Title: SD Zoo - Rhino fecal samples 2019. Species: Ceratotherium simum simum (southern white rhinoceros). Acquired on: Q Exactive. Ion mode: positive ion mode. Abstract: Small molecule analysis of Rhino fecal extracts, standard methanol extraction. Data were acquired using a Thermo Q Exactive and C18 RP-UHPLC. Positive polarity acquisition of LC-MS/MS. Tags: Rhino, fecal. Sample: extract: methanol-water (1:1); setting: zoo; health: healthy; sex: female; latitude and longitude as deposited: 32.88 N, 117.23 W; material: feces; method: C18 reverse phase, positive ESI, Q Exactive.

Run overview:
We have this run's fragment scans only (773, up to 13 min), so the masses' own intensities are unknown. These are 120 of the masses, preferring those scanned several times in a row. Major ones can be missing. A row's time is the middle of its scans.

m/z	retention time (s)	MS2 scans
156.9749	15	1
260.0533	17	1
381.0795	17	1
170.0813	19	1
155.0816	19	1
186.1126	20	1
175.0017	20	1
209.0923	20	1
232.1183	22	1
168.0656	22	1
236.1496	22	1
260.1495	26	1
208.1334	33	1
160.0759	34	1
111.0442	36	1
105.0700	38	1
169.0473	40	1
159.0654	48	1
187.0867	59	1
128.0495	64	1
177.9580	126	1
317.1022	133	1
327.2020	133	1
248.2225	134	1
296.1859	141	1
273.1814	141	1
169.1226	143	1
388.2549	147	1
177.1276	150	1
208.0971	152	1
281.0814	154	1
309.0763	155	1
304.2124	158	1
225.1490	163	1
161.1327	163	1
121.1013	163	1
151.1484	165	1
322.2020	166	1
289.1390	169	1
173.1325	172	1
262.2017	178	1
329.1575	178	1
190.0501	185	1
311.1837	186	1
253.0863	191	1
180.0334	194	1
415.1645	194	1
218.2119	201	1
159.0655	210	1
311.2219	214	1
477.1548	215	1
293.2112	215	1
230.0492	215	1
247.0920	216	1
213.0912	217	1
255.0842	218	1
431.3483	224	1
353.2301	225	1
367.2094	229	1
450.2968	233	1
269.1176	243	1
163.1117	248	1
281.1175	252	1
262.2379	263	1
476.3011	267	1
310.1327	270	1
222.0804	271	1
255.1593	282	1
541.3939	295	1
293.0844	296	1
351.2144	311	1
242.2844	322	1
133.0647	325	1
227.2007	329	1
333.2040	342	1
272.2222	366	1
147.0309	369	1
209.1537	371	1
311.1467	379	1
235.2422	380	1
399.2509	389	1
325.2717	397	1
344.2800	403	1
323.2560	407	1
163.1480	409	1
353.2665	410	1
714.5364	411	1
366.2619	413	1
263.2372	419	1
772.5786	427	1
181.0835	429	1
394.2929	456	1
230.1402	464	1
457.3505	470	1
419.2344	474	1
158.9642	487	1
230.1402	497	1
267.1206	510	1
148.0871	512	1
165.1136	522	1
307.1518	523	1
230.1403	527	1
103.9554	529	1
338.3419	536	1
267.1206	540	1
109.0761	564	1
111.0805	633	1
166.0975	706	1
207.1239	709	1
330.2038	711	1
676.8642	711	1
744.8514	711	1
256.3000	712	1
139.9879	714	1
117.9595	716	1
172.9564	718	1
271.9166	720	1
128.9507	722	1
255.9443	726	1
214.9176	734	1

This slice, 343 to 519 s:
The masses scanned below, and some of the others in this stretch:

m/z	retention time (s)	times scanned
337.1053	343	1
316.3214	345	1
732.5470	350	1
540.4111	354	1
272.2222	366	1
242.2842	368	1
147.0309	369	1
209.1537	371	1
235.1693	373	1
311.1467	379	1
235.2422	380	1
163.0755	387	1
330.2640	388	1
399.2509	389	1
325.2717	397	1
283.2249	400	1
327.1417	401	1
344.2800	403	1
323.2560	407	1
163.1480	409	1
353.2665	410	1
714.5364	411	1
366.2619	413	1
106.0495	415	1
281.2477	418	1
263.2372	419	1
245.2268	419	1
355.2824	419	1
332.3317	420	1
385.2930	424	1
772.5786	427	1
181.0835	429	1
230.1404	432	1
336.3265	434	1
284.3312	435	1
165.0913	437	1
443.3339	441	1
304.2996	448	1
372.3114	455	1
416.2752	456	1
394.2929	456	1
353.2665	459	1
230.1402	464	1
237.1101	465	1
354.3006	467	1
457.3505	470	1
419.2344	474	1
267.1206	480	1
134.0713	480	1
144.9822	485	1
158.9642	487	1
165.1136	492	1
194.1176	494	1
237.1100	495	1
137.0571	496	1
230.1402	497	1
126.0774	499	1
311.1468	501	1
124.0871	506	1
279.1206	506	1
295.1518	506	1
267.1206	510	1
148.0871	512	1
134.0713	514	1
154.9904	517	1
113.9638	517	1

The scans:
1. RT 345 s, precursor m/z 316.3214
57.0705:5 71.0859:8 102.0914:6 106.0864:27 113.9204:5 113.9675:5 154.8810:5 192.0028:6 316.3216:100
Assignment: Ion formula C19H42NO2+; adduct and structure open. Confidence 0.91.
Assigned peaks: m/z 57.0705 C4H9+ | m/z 71.0859 C5H11+ | m/z 102.0914 C5H12NO+ | m/z 106.0864 C4H12NO2+ | m/z 316.3216 C19H42NO2+ (precursor)

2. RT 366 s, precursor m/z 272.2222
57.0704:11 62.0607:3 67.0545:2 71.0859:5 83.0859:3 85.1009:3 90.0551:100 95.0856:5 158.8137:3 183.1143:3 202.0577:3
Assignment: C15H30NO3+; most likely C15H29NO3 as [M+H]+. No structure assigned. Confidence 0.96.
Assigned peaks: m/z 57.0704 C4H9+ | m/z 71.0859 C5H11+ | m/z 90.0551 C3H8NO2+ | m/z 95.0856 C7H11+

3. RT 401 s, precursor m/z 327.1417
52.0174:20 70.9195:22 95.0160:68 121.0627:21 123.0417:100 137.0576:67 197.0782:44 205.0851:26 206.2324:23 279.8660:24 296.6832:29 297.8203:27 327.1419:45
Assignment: Best ion formula, uncertain: C14H24NaO7+. This spectrum alone may not be enough to confirm it.

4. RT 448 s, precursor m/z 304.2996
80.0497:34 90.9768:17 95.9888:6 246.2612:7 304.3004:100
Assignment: Best ion formula, uncertain: C21H38N+. Confidence 0.52.
Structure candidates for C21H38N [M]+, most likely first: Cetylpyridinium, CCCCCCCCCCCCCCCC[n+]1ccccc1 34% | something else 66%
Assigned peaks: m/z 80.0497 C5H6N+ | m/z 304.3004 C21H38N+ (precursor)

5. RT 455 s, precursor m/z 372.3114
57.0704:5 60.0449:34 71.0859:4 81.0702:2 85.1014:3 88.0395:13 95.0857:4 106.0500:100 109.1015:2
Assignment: [M+H]+ of Ser-C18:0 (C21H41NO4); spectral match. CCCCCCCCCCCCCCCCCC(=O)NC(CO)C(=O)O Chain, branch and double-bond positions are not determined.
Assigned peaks: m/z 57.0704 C4H9+ | m/z 60.0449 C2H6NO+ | m/z 71.0859 C5H11+ | m/z 81.0702 C6H9+ | m/z 85.1014 C6H13+ | m/z 88.0395 C3H6NO2+ | m/z 95.0857 C7H11+ | m/z 106.0500 C3H8NO3+ | m/z 109.1015 C8H13+

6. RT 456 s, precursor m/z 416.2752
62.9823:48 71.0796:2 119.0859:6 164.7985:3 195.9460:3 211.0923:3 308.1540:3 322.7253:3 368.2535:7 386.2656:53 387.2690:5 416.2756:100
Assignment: Comes out with scan 5, and the two masses fit one molecule, C21H41NO4, as [M+H]+ there and [M+2Na-H]+ here. Without that clue: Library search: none. No confident formula. Losses from the precursor: CH2O to 386.2656. Low-mass fragments fit 119.0859 C9H11+.

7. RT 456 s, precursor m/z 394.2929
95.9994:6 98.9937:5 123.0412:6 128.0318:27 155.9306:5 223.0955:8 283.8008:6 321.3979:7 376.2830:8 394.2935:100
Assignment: Comes out with scan 5, and together they fit one molecule, C21H41NO4, as [M+H]+ there and [M+Na]+ here. [M+Na]+ of C21H41NO4; probably Ser-C18:0, CCCCCCCCCCCCCCCCCC(=O)NC(CO)C(=O)O or a near isomer. Confidence 0.84. Class: Carboxylic acids and derivatives. Another ion of the same compound would help confirm this.
Assigned peaks: m/z 123.0412 C5H8NaO2+ | m/z 128.0318 C3H7NNaO3+ | m/z 376.2830 C21H39NNaO3+ | m/z 394.2935 C21H41NNaO4+ (precursor)

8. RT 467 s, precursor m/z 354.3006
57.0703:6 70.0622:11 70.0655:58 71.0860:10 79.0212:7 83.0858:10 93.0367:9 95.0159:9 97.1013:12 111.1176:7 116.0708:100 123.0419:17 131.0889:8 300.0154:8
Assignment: [M+H]+ of C21H39NO3; a weak lead is N-Palmitoyl proline, CCCCCCCCCCCCCCCC(=O)N1CCCC1C(=O)O or something close to it. Confidence 0.56. Class: Carboxylic acids and derivatives.
Assigned peaks: m/z 57.0703 C4H9+ | m/z 70.0655 C4H8N+ | m/z 71.0860 C5H11+ | m/z 83.0858 C6H11+ | m/z 97.1013 C7H13+ | m/z 111.1176 C8H15+ | m/z 116.0708 C5H10NO2+

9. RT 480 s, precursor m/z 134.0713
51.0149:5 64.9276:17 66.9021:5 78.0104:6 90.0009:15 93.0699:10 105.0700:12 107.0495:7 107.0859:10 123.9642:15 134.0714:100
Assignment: Ion formula C7H8N3+; adduct and structure open. A better scan would help confirm this.

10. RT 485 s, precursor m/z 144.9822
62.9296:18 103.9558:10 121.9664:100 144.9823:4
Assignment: Reads as inorganic or metal-containing ion. Confidence 0.80.

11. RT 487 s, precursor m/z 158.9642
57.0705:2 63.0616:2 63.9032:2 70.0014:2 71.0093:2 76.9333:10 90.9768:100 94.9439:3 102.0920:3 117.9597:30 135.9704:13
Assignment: Reads as salt cluster ion. Confidence 0.80.

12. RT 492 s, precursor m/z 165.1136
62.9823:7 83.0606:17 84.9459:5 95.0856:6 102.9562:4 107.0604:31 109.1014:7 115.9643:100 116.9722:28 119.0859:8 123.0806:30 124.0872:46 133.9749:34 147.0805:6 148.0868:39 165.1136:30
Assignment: Best ion formula, uncertain: C8H13N4+.

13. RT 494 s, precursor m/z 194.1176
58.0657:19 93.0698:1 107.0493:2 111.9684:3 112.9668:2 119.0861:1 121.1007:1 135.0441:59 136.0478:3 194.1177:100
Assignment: [M]+ of C11H16NO2; best candidate, uncertain: (4-carboxyphenyl)methyl-trimethylazanium, C[N+](C)(C)Cc1ccc(C(=O)O)cc1. Confidence 0.58.
Structure candidates for C11H16NO2 [M]+, most likely first: (4-carboxyphenyl)methyl-trimethylazanium, C[N+](C)(C)Cc1ccc(C(=O)O)cc1 58% | (3-carboxyphenyl)methyl-trimethylazanium, C[N+](C)(C)Cc1cccc(C(=O)O)c1 6% | something else 36%
Assigned peaks: m/z 58.0657 C3H8N+ | m/z 135.0441 C8H7O2+ | m/z 194.1177 C11H16NO2+ (precursor)

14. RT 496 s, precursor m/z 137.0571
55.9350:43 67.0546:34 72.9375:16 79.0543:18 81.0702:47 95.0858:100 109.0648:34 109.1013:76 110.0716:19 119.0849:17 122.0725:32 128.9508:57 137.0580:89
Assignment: Best ion formula, uncertain: C6H10NaO2+. Possibly formed in the source.

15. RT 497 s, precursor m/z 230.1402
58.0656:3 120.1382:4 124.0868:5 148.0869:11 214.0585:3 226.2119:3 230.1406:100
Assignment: C12H16N5+; most likely C12H15N5 as [M+H]+. No structure assigned. A better scan would help confirm this. Confidence 0.83.
Assigned peaks: m/z 58.0656 C3H8N+ | m/z 124.0868 C6H10N3+ | m/z 148.0869 C8H10N3+ | m/z 230.1406 C12H16N5+ (precursor)

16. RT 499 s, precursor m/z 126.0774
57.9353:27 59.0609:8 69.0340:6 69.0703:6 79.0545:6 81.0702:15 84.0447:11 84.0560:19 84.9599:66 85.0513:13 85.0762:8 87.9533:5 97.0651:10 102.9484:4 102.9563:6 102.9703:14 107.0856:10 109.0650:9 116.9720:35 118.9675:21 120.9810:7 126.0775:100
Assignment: Ion formula C4H8N5+; adduct and structure open.

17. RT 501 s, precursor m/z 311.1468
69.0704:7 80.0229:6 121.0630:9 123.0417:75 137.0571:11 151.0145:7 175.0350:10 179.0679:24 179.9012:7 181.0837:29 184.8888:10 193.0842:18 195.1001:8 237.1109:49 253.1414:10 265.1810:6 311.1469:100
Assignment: C14H24NaO6+; most likely C14H24O6 as [M+Na]+. No structure assigned. Confidence 0.83.
Assigned peaks: m/z 69.0704 C5H9+ | m/z 121.0630 C6H10NaO+ | m/z 123.0417 C5H8NaO2+ | m/z 137.0571 C6H10NaO2+ | m/z 179.0679 C8H12NaO3+ | m/z 181.0837 C8H14NaO3+ | m/z 193.0842 C9H14NaO3+ | m/z 195.1001 C9H16NaO3+ | m/z 237.1109 C11H18NaO4+ | m/z 253.1414 C12H22NaO4+ | m/z 311.1469 C14H24NaO6+ (precursor)

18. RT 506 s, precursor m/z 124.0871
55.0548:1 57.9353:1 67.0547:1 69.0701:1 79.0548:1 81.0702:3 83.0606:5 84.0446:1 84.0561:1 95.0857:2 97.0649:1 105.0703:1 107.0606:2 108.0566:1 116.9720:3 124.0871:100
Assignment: Ion formula C6H10N3+; adduct and structure open.

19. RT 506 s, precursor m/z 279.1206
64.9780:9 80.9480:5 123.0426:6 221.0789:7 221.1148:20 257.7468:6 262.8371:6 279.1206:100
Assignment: Best ion formula, uncertain: C13H20NaO5+. A better scan would help confirm this. Confidence 0.70.
Assigned peaks: m/z 123.0426 C5H8NaO2+ | m/z 221.0789 C10H14NaO4+ | m/z 221.1148 C11H18NaO3+ | m/z 279.1206 C13H20NaO5+ (precursor)

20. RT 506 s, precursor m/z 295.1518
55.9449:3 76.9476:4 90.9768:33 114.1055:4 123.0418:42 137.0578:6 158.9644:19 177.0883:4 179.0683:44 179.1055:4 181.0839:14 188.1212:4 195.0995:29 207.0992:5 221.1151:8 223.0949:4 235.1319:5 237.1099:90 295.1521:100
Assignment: Best ion formula, uncertain: C14H24NaO5+. Confidence 0.58.
Assigned peaks: m/z 123.0418 C5H8NaO2+ | m/z 137.0578 C6H10NaO2+ | m/z 177.0883 C9H14NaO2+ | m/z 179.0683 C8H12NaO3+ | m/z 179.1055 C9H16NaO2+ | m/z 181.0839 C8H14NaO3+ | m/z 195.0995 C9H16NaO3+ | m/z 207.0992 C10H16NaO3+ | m/z 221.1151 C11H18NaO3+ | m/z 223.0949 C10H16NaO4+ | m/z 237.1099 C11H18NaO4+ | m/z 295.1521 C14H24NaO5+ (precursor)

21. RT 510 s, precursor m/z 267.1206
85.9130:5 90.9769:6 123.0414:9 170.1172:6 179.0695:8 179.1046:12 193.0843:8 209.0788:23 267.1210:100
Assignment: C12H20NaO5+; most likely C12H20O5 as [M+Na]+. No structure assigned. Confidence 0.86.
Assigned peaks: m/z 123.0414 C5H8NaO2+ | m/z 179.0695 C10H11O3+ | m/z 179.1046 C9H16NaO2+ | m/z 193.0843 C9H14NaO3+ | m/z 209.0788 C9H14NaO4+ | m/z 267.1210 C12H20NaO5+ (precursor)

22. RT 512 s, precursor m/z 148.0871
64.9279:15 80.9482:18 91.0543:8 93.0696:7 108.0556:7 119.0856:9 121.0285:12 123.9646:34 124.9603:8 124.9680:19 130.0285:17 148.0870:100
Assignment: Ion formula C8H10N3+; adduct and structure open. A better scan would help confirm this. Some main peaks are unassigned, so the spectrum may be mixed.

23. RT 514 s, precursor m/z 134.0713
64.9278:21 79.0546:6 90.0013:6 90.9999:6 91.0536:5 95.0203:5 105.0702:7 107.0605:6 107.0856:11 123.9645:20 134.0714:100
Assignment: Ion formula C7H8N3+; adduct and structure open. A better scan would help confirm this.

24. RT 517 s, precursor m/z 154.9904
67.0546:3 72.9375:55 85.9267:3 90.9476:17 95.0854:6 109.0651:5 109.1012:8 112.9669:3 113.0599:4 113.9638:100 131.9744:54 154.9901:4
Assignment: Reads as inorganic or metal-containing ion. Confidence 0.80.

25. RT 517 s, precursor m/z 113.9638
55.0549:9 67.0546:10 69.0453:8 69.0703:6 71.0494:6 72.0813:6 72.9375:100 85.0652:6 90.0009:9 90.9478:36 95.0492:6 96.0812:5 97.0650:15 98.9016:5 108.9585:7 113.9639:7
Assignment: Probably not a sample metabolite as such: iron adduct ion, FeC2H4NO+. A better scan would help confirm this. Confidence 0.95.

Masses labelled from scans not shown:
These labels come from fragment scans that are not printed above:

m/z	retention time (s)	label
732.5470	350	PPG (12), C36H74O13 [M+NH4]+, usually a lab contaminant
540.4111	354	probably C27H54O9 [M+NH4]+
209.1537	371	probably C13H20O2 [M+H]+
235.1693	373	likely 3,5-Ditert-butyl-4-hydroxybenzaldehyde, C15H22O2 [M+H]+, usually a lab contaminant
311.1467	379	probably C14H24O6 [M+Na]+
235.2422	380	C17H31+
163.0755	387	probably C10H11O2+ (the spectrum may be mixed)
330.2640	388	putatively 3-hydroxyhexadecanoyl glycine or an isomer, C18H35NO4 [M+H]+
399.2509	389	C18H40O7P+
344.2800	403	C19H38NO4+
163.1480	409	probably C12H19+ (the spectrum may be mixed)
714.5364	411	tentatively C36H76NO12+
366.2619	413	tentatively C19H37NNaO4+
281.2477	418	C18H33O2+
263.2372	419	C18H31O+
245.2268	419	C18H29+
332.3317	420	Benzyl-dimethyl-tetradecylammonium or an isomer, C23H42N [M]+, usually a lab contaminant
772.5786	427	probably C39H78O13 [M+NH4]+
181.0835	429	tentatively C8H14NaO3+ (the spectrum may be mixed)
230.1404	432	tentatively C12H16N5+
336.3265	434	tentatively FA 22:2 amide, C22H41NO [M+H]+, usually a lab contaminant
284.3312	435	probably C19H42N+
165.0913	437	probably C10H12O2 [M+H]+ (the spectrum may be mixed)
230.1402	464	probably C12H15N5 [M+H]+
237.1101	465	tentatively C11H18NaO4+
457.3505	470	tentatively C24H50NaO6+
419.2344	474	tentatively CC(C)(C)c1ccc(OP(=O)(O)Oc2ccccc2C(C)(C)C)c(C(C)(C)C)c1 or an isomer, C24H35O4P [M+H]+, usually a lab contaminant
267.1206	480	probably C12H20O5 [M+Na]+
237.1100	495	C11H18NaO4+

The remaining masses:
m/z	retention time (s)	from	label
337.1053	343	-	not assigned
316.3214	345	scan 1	C19H42NO2+
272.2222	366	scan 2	probably C15H29NO3 [M+H]+
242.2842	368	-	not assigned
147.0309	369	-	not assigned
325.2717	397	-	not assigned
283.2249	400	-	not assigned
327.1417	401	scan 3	tentatively C14H24NaO7+
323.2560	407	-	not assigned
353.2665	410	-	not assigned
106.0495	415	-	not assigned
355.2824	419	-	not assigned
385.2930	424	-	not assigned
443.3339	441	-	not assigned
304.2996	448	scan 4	tentatively C21H38N+
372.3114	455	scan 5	putatively Ser-C18:0 or an isomer, C21H41NO4 [M+H]+
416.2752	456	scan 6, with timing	probably [M+2Na-H]+ of the molecule that gives 372.3114 (putatively Ser-C18:0 or an isomer)
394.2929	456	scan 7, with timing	probably [M+Na]+ of the molecule that gives 372.3114 (putatively Ser-C18:0 or an isomer)
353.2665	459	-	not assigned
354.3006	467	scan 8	tentatively N-Palmitoyl proline or an isomer, C21H39NO3 [M+H]+
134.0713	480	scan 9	probably C7H8N3+
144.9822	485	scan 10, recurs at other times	probably an inorganic or metal-containing ion (perhaps background, or a peak's tail)
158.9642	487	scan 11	probably a salt cluster ion
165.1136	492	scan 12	tentatively C8H13N4+
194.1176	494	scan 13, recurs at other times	tentatively (4-carboxyphenyl)methyl-trimethylazanium, C11H16NO2 [M]+, usually a lab contaminant (perhaps background, or a peak's tail)
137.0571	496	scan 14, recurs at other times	tentatively C6H10NaO2+ (perhaps background, or a peak's tail)
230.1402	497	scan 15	probably C12H15N5 [M+H]+
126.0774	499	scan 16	probably C4H8N5+
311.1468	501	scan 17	probably C14H24O6 [M+Na]+
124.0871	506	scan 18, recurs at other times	probably C6H10N3+ (perhaps background, or a peak's tail)
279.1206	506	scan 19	tentatively C13H20NaO5+
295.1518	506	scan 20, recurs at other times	tentatively C14H24NaO5+ (perhaps background, or a peak's tail)
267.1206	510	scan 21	probably C12H20O5 [M+Na]+
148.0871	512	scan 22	probably C8H10N3+ (the spectrum may be mixed)
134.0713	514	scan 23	probably C7H8N3+
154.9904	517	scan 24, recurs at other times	probably an inorganic or metal-containing ion (perhaps background, or a peak's tail)
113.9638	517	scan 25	probably an iron adduct ion

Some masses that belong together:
- At 455 s, 3 masses probably come from one molecule, putatively Ser-C18:0 or an isomer (C21H41NO4): 372.3114 [M+H]+, 394.2929 [M+Na]+ and 416.2752 [M+2Na-H]+.